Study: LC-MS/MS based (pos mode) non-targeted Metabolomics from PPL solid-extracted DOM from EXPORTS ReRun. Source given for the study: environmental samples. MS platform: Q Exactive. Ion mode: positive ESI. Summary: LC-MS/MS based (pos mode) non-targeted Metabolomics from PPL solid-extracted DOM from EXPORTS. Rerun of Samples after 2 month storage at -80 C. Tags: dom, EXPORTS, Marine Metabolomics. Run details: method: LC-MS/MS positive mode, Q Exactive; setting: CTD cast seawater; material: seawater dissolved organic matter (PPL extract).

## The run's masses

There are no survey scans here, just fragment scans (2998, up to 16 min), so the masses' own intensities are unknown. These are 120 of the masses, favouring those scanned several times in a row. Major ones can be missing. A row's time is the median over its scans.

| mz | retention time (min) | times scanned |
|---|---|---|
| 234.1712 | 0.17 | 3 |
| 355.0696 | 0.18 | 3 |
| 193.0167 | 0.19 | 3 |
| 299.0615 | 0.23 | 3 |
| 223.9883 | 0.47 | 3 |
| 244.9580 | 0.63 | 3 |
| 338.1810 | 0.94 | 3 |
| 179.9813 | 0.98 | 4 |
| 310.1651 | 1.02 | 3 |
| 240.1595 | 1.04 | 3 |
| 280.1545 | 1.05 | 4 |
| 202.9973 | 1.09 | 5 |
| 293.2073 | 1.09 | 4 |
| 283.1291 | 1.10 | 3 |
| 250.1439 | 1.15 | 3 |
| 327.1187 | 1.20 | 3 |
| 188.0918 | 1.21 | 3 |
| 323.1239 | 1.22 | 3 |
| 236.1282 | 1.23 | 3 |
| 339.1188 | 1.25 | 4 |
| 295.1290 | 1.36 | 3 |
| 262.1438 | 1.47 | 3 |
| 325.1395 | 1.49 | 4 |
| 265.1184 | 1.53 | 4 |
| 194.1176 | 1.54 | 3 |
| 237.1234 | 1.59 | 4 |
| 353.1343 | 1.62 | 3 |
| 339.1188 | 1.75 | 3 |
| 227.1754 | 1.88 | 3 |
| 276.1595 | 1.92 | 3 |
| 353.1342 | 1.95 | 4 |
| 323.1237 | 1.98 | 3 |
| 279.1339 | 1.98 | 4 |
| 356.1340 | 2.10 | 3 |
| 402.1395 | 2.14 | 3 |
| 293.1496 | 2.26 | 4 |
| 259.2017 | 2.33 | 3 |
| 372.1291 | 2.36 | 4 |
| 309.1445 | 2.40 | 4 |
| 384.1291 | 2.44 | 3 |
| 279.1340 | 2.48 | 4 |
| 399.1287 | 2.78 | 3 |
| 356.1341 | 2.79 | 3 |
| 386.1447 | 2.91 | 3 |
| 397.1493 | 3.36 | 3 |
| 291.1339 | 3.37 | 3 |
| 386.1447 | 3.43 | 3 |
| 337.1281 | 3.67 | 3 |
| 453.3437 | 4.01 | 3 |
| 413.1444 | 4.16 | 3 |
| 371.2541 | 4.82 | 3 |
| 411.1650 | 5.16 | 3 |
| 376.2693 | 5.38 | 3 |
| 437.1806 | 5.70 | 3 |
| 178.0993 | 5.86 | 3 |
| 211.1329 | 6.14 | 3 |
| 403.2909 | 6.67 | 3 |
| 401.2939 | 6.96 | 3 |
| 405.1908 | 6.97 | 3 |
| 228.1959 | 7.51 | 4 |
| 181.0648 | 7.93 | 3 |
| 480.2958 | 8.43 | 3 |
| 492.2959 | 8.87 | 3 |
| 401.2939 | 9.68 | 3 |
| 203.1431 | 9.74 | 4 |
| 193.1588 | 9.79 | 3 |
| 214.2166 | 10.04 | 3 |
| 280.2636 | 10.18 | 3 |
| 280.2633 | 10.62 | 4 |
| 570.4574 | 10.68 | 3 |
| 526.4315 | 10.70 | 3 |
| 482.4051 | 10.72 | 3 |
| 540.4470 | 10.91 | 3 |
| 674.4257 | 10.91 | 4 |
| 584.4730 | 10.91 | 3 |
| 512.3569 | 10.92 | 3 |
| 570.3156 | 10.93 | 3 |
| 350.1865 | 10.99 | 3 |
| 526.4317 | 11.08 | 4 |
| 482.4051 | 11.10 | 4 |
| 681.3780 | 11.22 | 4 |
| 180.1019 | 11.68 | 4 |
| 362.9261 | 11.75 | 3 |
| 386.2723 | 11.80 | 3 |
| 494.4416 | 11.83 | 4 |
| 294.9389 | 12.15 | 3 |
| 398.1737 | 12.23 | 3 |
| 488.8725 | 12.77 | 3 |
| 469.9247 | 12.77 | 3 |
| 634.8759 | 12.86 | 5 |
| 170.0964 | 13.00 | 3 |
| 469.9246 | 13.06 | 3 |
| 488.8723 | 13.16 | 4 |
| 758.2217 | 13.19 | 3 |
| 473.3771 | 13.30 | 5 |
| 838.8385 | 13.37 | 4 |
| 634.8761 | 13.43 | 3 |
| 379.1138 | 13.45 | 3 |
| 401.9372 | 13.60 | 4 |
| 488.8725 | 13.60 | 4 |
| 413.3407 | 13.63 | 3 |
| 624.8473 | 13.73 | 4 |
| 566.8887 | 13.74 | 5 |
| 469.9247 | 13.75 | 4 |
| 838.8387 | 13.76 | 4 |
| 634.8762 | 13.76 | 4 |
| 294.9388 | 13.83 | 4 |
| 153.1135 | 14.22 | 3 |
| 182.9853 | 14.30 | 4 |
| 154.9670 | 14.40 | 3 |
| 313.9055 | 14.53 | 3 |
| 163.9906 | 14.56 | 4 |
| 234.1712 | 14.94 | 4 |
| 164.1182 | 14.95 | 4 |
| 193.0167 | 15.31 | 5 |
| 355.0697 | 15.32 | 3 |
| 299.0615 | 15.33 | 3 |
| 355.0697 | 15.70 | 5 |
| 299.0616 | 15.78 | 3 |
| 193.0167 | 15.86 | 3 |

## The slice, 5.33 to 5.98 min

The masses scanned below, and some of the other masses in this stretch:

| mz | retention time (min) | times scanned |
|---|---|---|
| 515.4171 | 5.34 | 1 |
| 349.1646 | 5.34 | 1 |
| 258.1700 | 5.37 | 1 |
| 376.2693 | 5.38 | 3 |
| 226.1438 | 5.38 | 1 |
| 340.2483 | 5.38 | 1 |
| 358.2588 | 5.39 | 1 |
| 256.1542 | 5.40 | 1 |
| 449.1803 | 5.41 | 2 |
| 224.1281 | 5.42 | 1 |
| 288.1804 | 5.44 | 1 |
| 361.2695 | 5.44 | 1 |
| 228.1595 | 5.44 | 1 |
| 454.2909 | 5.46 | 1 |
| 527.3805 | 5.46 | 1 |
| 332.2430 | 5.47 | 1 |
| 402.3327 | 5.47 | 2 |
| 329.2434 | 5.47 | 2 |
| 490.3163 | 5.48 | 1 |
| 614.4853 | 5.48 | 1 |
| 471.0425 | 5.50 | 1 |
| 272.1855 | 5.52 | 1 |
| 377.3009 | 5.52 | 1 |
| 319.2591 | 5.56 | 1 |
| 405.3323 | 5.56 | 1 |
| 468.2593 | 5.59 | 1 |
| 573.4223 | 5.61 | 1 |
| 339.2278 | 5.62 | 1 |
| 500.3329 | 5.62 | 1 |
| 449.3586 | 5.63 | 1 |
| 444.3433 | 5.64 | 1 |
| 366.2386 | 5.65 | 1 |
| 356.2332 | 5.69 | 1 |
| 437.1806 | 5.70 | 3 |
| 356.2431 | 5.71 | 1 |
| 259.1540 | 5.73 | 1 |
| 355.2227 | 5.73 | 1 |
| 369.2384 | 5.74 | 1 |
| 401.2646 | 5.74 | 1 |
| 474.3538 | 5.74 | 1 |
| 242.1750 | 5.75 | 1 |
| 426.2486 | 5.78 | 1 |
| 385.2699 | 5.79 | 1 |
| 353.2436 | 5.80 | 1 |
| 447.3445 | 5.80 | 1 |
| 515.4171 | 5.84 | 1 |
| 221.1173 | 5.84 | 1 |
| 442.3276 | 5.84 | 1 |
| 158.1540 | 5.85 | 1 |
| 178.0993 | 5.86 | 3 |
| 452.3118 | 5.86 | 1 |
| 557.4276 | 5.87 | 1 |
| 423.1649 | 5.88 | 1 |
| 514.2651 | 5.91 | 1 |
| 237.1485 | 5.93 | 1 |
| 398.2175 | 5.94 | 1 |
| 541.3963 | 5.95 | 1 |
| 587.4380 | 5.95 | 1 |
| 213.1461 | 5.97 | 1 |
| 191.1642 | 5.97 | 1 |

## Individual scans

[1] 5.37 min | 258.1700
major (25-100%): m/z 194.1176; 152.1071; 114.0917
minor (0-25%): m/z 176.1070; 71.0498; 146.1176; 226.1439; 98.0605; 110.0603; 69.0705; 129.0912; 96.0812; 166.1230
Ion formula C13H24NO4+; adduct and structure open. Confidence 0.96.
Assigned peaks: m/z 69.0705 C5H9+ loss of C8H15NO4 | m/z 71.0498 C4H7O+ loss of C9H17NO3 | m/z 96.0812 C6H10N+ loss of C7H14O4 | m/z 98.0605 C5H8NO+ loss of C8H16O3 | m/z 110.0603 C6H8NO+ loss of C7H16O3 | m/z 114.0917 C6H12NO+ loss of C7H12O3 | m/z 129.0912 C7H13O2+ loss of C6H11NO2 | m/z 146.1176 C7H16NO2+ loss of C6H8O2 | m/z 152.1071 C9H14NO+ loss of C4H10O3 | m/z 166.1230 C10H16NO+ loss of C3H8O3 | m/z 176.1070 C11H14NO+ | m/z 194.1176 C11H16NO2+ | m/z 226.1439 C12H20NO3+ loss of CH4O

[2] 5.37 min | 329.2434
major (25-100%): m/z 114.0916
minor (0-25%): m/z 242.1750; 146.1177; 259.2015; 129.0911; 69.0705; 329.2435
C17H33N2O4+; most likely C17H32N2O4 as [M+H]+. No structure assigned. Confidence 0.97.
Assigned peaks: m/z 69.0705 C5H9+ | m/z 114.0916 C6H12NO+ | m/z 129.0911 C7H13O2+ | m/z 146.1177 C7H16NO2+ loss of C10H17NO2 | m/z 242.1750 C13H24NO3+ loss of C4H9NO | m/z 259.2015 C13H27N2O3+ loss of C4H6O | m/z 329.2435 C17H33N2O4+ precursor

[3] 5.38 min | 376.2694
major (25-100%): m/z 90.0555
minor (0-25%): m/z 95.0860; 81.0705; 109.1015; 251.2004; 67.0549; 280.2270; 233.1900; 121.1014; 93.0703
C19H38NO6+; most likely C19H37NO6 as [M+H]+. No structure assigned. Confidence 0.99.
Assigned peaks: m/z 67.0549 C5H7+ | m/z 81.0705 C6H9+ | m/z 90.0555 C3H8NO2+ | m/z 93.0703 C7H9+ | m/z 95.0860 C7H11+ | m/z 109.1015 C8H13+ | m/z 121.1014 C9H13+ | m/z 233.1900 C16H25O+ | m/z 251.2004 C16H27O2+ | m/z 280.2270 C17H30NO2+

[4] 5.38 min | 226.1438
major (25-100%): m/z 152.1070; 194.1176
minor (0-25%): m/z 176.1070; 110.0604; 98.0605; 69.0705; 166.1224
Ion formula C12H20NO3+; adduct and structure open. Confidence 1.00.
Assigned peaks: m/z 69.0705 C5H9+ loss of C7H11NO3 | m/z 98.0605 C5H8NO+ loss of C7H12O2 | m/z 110.0604 C6H8NO+ loss of C6H12O2 | m/z 152.1070 C9H14NO+ loss of C3H6O2 | m/z 166.1224 C10H16NO+ loss of C2H4O2 | m/z 176.1070 C11H14NO+ | m/z 194.1176 C11H16NO2+ loss of CH4O

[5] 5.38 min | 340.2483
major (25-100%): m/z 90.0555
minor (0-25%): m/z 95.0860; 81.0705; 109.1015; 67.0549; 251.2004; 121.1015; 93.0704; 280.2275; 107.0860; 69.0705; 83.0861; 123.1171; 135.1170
Elutes with scan 3, and the two masses fit one molecule, C19H37NO6, as [M+H]+ there and [M+H-2H2O]+ here. Going by this scan only: Tentatively the lipid FA 16:2;O amide of alanine (C19H33NO4, [M+H]+). Confidence 0.67.
Assigned peaks: m/z 67.0549 C5H7+ | m/z 69.0705 C5H9+ | m/z 81.0705 C6H9+ | m/z 83.0861 C6H11+ | m/z 90.0555 C3H8NO2+ | m/z 93.0704 C7H9+ | m/z 95.0860 C7H11+ | m/z 107.0860 C8H11+ | m/z 109.1015 C8H13+ | m/z 121.1015 C9H13+ | m/z 123.1171 C9H15+ | m/z 135.1170 C10H15+ | m/z 251.2004 C16H27O2+ loss of C3H7NO2 | m/z 280.2275 C17H30NO2+ loss of C2H4O2

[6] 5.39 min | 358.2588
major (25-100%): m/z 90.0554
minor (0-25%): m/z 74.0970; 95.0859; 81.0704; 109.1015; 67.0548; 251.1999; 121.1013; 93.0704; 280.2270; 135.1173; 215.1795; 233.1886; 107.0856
Appears at about the same time as scan 3, and the two masses fit one molecule, C19H37NO6, as [M+H]+ there and [M+H-H2O]+ here. That would make the ion C19H36NO5+.
Candidates for C19H35NO5 [M+H]+, with the chance of each: 16-[[(1S)-1-carboxyethyl]amino]-16-oxohexadecanoic acid, CC(NC(=O)CCCCCCCCCCCCCCC(=O)O)C(=O)O (in silico) (0.06) | CC(NC(=O)CCCCCCCCC(=O)CCCCCCO)C(=O)O (in silico) (0.06) | not listed (0.88)
Assigned peaks: m/z 67.0548 C5H7+ | m/z 74.0970 C4H12N+ | m/z 81.0704 C6H9+ | m/z 90.0554 C3H8NO2+ | m/z 93.0704 C7H9+ | m/z 95.0859 C7H11+ | m/z 107.0856 C8H11+ | m/z 109.1015 C8H13+ | m/z 121.1013 C9H13+ | m/z 135.1173 C10H15+ | m/z 215.1795 C16H23+ | m/z 280.2270 C17H30NO2+ loss of C2H6O3

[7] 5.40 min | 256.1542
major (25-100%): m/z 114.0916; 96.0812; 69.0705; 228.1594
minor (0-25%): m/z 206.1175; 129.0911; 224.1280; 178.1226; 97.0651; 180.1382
Ion formula C13H22NO4+; adduct and structure open. Confidence 1.00.
Assigned peaks: m/z 69.0705 C5H9+ loss of C8H13NO4 | m/z 96.0812 C6H10N+ loss of C7H12O4 | m/z 97.0651 C6H9O+ loss of C7H13NO3 | m/z 114.0916 C6H12NO+ loss of C7H10O3 | m/z 129.0911 C7H13O2+ loss of C6H9NO2 | m/z 178.1226 C11H16NO+ loss of C2H6O3 | m/z 180.1382 C11H18NO+ loss of C2H4O3 | m/z 206.1175 C12H16NO2+ | m/z 224.1280 C12H18NO3+ loss of CH4O | m/z 228.1594 C12H22NO3+ loss of CO

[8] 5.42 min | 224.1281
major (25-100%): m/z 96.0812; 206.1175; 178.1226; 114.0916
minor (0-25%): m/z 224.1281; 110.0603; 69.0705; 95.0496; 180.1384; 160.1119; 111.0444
Ion formula C12H18NO3+; adduct and structure open. Confidence 1.00.
Assigned peaks: m/z 69.0705 C5H9+ loss of C7H9NO3 | m/z 95.0496 C6H7O+ loss of C6H11NO2 | m/z 96.0812 C6H10N+ loss of C6H8O3 | m/z 110.0603 C6H8NO+ loss of C6H10O2 | m/z 111.0444 C6H7O2+ loss of C6H11NO | m/z 114.0916 C6H12NO+ loss of C6H6O2 | m/z 160.1119 C11H14N+ loss of CH2O2 + H2O | m/z 178.1226 C11H16NO+ loss of CH2O2 | m/z 180.1384 C11H18NO+ loss of CO2 | m/z 206.1175 C12H16NO2+ loss of H2O | m/z 224.1281 C12H18NO3+ precursor

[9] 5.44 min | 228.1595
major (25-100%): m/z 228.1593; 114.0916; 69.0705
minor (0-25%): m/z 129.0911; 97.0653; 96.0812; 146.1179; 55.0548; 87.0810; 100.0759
Ion formula C12H22NO3+; adduct and structure open. May be an in-source fragment. Confidence 1.00.
Assigned peaks: m/z 55.0548 C4H7+ loss of C8H15NO3 | m/z 69.0705 C5H9+ loss of C7H13NO3 | m/z 87.0810 C5H11O+ loss of C7H11NO2 | m/z 96.0812 C6H10N+ loss of C6H12O3 | m/z 97.0653 C6H9O+ loss of C6H13NO2 | m/z 100.0759 C5H10NO+ loss of C7H12O2 | m/z 114.0916 C6H12NO+ loss of C6H10O2 | m/z 129.0911 C7H13O2+ loss of C5H9NO | m/z 146.1179 C7H16NO2+ loss of C5H6O | m/z 228.1593 C12H22NO3+ precursor

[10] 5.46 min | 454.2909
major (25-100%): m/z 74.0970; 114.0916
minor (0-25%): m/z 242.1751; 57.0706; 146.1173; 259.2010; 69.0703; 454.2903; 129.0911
C23H40N3O6+; most likely C23H39N3O6 as [M+H]+. No structure assigned. Confidence 0.70.
Candidates for C23H39N3O6 [M+H]+, with the chance of each: COC(=O)CCCCCNC(=O)CCCCCNC(=O)CCCCCN1C(=O)CCC1=O (in silico) (0.11) | not listed (0.89)
Assigned peaks: m/z 57.0706 C4H9+ | m/z 69.0703 C5H9+ | m/z 74.0970 C4H12N+ | m/z 114.0916 C6H12NO+ | m/z 129.0911 C7H13O2+ | m/z 146.1173 C7H16NO2+ | m/z 242.1751 C13H24NO3+ | m/z 454.2903 C23H40N3O6+ precursor

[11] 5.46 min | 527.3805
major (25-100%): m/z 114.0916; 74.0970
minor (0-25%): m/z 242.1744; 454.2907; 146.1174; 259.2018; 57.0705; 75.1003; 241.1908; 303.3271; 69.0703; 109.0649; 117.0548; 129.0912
C27H51N4O6+; most likely C27H50N4O6 as [M+H]+. No structure assigned. Confidence 0.83. Class: Fatty Acyls.
Assigned peaks: m/z 57.0705 C4H9+ | m/z 69.0703 C5H9+ | m/z 74.0970 C4H12N+ | m/z 109.0649 C7H9O+ | m/z 114.0916 C6H12NO+ | m/z 117.0548 C5H9O3+ | m/z 129.0912 C7H13O2+ | m/z 146.1174 C7H16NO2+ | m/z 241.1908 C13H25N2O2+ | m/z 259.2018 C13H27N2O3+

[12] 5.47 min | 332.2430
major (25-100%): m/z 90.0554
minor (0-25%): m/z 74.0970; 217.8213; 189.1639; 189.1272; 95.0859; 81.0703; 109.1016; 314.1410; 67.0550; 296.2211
Tentative formulas, best first: C17H34NO5+, score 0.39. Fragments with one fitting formula: 109.1016 C8H13+, 95.0859 C7H11+, 90.0554 C3H8NO2+, 81.0703 C6H9+, 74.0970 C4H12N+.

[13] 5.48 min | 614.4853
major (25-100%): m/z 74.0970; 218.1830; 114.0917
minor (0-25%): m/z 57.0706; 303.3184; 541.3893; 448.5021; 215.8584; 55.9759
Fragments with one fitting formula: 114.0917 C6H12NO+, 74.0970 C4H12N+.

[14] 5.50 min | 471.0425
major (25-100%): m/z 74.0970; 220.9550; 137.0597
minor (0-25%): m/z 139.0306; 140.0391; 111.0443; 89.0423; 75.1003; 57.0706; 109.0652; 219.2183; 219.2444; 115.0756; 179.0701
Fragments with one fitting formula: 115.0756 C6H11O2+, 111.0443 C6H7O2+, 109.0652 C7H9O+, 74.0970 C4H12N+.

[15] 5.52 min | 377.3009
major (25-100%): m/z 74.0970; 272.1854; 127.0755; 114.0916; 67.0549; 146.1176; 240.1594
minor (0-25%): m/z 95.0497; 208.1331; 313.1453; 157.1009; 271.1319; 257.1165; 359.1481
Fragments with one fitting formula: 146.1176 C7H16NO2+, 127.0755 C7H11O2+, 114.0916 C6H12NO+, 95.0497 C6H7O+, 74.0970 C4H12N+.

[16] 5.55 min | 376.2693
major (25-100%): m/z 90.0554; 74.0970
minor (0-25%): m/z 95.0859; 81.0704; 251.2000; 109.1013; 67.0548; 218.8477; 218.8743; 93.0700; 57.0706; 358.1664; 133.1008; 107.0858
C19H38NO6+; most likely C19H37NO6 as [M+H]+. No structure assigned. Confidence 0.96.
Candidates for C19H37NO6 [M+H]+, with the chance of each: CC(NC(=O)CCCCCCCC(O)C(O)CCCCCCO)C(=O)O (in silico) (0.12) | CN(CC(=O)O)C(=O)CCCCCCCC(O)C(O)CCCCCCO (in silico) (0.04) | not listed (0.84)
Assigned peaks: m/z 57.0706 C4H9+ | m/z 67.0548 C5H7+ | m/z 74.0970 C4H12N+ | m/z 81.0704 C6H9+ | m/z 90.0554 C3H8NO2+ | m/z 93.0700 C7H9+ | m/z 95.0859 C7H11+ | m/z 107.0858 C8H11+ | m/z 109.1013 C8H13+ | m/z 133.1008 C10H13+

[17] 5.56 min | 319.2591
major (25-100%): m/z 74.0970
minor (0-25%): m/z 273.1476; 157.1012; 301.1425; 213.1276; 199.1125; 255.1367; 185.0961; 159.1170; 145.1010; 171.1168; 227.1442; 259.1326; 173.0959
Ion formula probably C16H35N2O4+. Confidence 0.56.
Assigned peaks: m/z 74.0970 C4H12N+ | m/z 145.1010 C11H13+ | m/z 157.1012 C12H13+ | m/z 159.1170 C12H15+ | m/z 171.1168 C13H15+ | m/z 173.0959 C12H13O+

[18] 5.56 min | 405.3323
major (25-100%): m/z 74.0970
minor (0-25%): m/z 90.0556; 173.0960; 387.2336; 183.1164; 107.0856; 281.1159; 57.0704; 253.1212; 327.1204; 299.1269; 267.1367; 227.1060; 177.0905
Tentative formulas, best first: C21H45N2O5+, score 0.25. Fragments with one fitting formula: 107.0856 C8H11+, 90.0556 C3H8NO2+, 74.0970 C4H12N+, 57.0704 C4H9+.

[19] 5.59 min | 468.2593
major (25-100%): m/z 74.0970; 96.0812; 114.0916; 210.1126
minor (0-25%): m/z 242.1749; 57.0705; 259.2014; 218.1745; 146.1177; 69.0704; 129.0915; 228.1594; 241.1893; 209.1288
Fragments with one fitting formula: 146.1177 C7H16NO2+, 129.0915 C7H13O2+, 114.0916 C6H12NO+, 96.0812 C6H10N+, 74.0970 C4H12N+, 69.0704 C5H9+, 57.0705 C4H9+.

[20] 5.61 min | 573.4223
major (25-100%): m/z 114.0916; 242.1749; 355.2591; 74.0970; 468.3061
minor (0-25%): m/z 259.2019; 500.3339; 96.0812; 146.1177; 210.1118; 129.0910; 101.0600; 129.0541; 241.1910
C29H57N4O7+; most likely C29H53N3O7 as [M+NH4]+. No structure assigned. Confidence 0.87.
Candidates for C29H53N3O7 [M+NH4]+, with the chance of each: COC(=O)CCCCCNC(=O)CCCCCNC(=O)CCCCCNC(=O)CCCCC(=O)OC(C)(C)C (in silico) (0.14) | not listed (0.86)
Assigned peaks: m/z 74.0970 C4H12N+ | m/z 96.0812 C6H10N+ | m/z 101.0600 C5H9O2+ | m/z 114.0916 C6H12NO+ | m/z 129.0541 C6H9O3+ | m/z 129.0910 C7H13O2+ | m/z 146.1177 C7H16NO2+ | m/z 241.1910 C13H25N2O2+ | m/z 259.2019 C13H27N2O3+ | m/z 500.3339 C25H46N3O7+ loss of C4H11N

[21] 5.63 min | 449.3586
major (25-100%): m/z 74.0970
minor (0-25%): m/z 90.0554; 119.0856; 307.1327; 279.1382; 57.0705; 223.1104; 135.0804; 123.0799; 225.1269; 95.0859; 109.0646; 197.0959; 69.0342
Tentative formulas, best first: C23H49N2O6+, score 0.19. Fragments with one fitting formula: 135.0804 C9H11O+, 119.0856 C9H11+, 95.0859 C7H11+, 90.0554 C3H8NO2+, 74.0970 C4H12N+.

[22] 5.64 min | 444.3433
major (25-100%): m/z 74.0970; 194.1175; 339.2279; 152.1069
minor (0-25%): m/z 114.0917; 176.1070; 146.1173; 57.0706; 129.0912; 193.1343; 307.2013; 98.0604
Fragments with one fitting formula: 129.0912 C7H13O2+, 114.0917 C6H12NO+, 74.0970 C4H12N+.

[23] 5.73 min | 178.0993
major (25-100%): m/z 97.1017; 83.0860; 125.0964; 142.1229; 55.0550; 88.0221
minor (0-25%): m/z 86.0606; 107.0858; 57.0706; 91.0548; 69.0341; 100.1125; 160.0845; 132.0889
Tentatively 8-chlorooctanamide, NC(=O)CCCCCCCCl (C8H16ClNO, [M+H]+). Confidence 0.60.
Candidates for C8H16ClNO [M+H]+, with the chance of each: 8-chlorooctanamide, NC(=O)CCCCCCCCl (0.60) | not listed (0.40)
Assigned peaks: m/z 55.0550 C4H7+ loss of C4H10ClNO | m/z 57.0706 C4H9+ loss of C4H8ClNO | m/z 69.0341 C4H5O+ | m/z 83.0860 C6H11+ loss of C2H6ClNO | m/z 86.0606 C4H8NO+ loss of C4H9Cl | m/z 97.1017 C7H13+ loss of CH4ClNO | m/z 100.1125 C6H14N+ loss of C2H3ClO | m/z 142.1229 C8H16NO+ loss of HCl

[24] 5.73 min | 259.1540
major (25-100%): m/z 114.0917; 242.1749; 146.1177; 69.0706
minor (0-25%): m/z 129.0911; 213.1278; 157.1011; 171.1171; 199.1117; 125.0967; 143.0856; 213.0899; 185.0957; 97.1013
Ion formula C13H23O5+; adduct and structure open. A better scan would help confirm this. Some main peaks are unassigned, so the spectrum may be mixed.

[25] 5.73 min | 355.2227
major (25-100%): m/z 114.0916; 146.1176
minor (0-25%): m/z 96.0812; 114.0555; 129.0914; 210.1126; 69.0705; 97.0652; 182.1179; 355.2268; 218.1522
C18H31N2O5+; most likely C18H30N2O5 as [M+H]+. No structure assigned. Confidence 0.87.
Candidates for C18H30N2O5 [M+H]+, with the chance of each: COC(=O)CCCCCNC(=O)CCCCCN1C(=O)CC(C)C1=O (in silico) (0.11) | not listed (0.89)
Assigned peaks: m/z 69.0705 C5H9+ | m/z 96.0812 C6H10N+ | m/z 97.0652 C6H9O+ | m/z 114.0555 C5H8NO2+ | m/z 114.0916 C6H12NO+ | m/z 129.0914 C7H13O2+ | m/z 146.1176 C7H16NO2+ | m/z 182.1179 C10H16NO2+ loss of C8H15NO3 | m/z 210.1126 C11H16NO3+ loss of C7H15NO2 | m/z 355.2268 C18H31N2O5+ precursor

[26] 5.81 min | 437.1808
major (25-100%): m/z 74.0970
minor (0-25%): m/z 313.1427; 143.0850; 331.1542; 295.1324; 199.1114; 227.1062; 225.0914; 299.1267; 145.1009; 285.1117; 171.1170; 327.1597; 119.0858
Ion formula probably C22H29O9+.

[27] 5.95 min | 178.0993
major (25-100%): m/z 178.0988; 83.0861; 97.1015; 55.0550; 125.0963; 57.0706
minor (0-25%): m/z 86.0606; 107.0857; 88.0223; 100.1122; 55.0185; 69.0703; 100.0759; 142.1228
C8H17ClNO+; most likely C8H16ClNO as [M+H]+. No structure assigned. Confidence 0.89.
Candidates for C8H16ClNO [M+H]+, with the chance of each: 8-chlorooctanamide, NC(=O)CCCCCCCCl (0.34) | 3-chlorooctanamide, CCCCCC(Cl)CC(N)=O (0.06) | not listed (0.60)
Assigned peaks: m/z 55.0185 C3H3O+ | m/z 55.0550 C4H7+ loss of C4H10ClNO | m/z 57.0706 C4H9+ loss of C4H8ClNO | m/z 69.0703 C5H9+ loss of C3H8ClNO | m/z 83.0861 C6H11+ loss of C2H6ClNO | m/z 86.0606 C4H8NO+ loss of C4H9Cl | m/z 97.1015 C7H13+ loss of CH4ClNO | m/z 100.0759 C5H10NO+ loss of C3H7Cl | m/z 100.1122 C6H14N+ loss of C2H3ClO | m/z 142.1228 C8H16NO+ loss of HCl | m/z 178.0988 C8H17ClNO+ precursor

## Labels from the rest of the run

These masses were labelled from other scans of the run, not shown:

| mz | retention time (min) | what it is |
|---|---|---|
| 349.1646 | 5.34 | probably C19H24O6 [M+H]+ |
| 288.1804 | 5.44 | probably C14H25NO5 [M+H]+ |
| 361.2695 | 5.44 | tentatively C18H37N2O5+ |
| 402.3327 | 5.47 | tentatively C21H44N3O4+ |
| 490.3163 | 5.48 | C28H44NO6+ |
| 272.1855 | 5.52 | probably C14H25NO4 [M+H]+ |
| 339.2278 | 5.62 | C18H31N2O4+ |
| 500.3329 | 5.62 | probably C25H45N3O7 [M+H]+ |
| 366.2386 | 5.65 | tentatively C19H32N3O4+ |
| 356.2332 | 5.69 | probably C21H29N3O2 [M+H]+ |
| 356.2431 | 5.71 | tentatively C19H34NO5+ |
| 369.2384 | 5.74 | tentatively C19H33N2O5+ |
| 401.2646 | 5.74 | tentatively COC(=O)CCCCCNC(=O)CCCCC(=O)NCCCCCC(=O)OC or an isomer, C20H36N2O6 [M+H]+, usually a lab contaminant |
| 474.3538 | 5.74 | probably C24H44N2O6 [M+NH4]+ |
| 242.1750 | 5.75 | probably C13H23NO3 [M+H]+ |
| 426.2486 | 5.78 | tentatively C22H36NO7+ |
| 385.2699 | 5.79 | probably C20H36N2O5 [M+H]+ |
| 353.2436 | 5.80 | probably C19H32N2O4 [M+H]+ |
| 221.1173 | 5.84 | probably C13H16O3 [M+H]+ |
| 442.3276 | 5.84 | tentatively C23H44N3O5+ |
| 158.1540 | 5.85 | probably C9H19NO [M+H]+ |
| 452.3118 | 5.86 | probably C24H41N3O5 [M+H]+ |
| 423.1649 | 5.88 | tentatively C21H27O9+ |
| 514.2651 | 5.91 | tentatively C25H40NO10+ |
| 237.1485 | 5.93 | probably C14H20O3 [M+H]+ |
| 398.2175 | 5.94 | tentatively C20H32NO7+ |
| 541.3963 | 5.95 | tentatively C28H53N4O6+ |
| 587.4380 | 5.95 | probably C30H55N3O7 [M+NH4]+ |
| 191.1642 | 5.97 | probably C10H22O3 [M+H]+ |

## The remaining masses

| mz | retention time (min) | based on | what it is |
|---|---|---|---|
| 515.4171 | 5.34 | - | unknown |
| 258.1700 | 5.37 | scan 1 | C13H24NO4+ |
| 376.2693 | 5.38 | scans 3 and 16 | probably C19H37NO6 [M+H]+ |
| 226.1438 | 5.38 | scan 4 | C12H20NO3+ |
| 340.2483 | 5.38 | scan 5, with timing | tentatively FA 16:2;O amide of alanine, C19H33NO4 [M+H]+, though it may just be [M+H-2H2O]+ of the molecule that gives 376.2693 (C19H37NO6) |
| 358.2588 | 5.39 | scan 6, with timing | probably [M+H-H2O]+ of the molecule that gives 376.2693 (C19H37NO6) |
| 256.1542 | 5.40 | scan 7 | C13H22NO4+ |
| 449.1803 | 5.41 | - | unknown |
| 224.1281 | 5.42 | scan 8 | C12H18NO3+ |
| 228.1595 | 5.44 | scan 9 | C12H22NO3+ |
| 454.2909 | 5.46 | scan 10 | probably C23H39N3O6 [M+H]+ |
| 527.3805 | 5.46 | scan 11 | probably C27H50N4O6 [M+H]+ |
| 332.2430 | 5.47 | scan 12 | unknown |
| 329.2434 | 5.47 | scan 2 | probably C17H32N2O4 [M+H]+ |
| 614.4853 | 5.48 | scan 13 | unknown |
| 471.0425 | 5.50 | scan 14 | unknown |
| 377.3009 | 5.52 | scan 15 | unknown |
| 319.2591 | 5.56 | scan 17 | tentatively C16H35N2O4+ |
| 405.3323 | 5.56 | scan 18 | unknown |
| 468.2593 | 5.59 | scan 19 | unknown |
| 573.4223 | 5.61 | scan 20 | probably C29H53N3O7 [M+NH4]+ |
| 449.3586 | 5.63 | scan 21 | unknown |
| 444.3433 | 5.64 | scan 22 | unknown |
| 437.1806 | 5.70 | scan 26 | tentatively C22H29O9+ |
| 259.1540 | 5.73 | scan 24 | probably C13H23O5+ (the spectrum may be mixed) |
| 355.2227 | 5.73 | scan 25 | probably C18H30N2O5 [M+H]+ |
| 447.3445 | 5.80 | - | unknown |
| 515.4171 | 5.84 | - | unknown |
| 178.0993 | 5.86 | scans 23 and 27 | tentatively 8-chlorooctanamide, C8H16ClNO [M+H]+ |
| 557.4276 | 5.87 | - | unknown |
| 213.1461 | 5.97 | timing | probably [M+Na]+ of the molecule that gives 191.1642 (C10H22O3) |

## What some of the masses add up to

- At 5.38 min, 2 masses probably come from one molecule, C19H37NO6: 376.2693 [M+H]+ and 358.2588 [M+H-H2O]+.
- At 5.97 min, 2 masses probably come from one molecule, C10H22O3: 191.1642 [M+H]+ and 213.1461 [M+Na]+.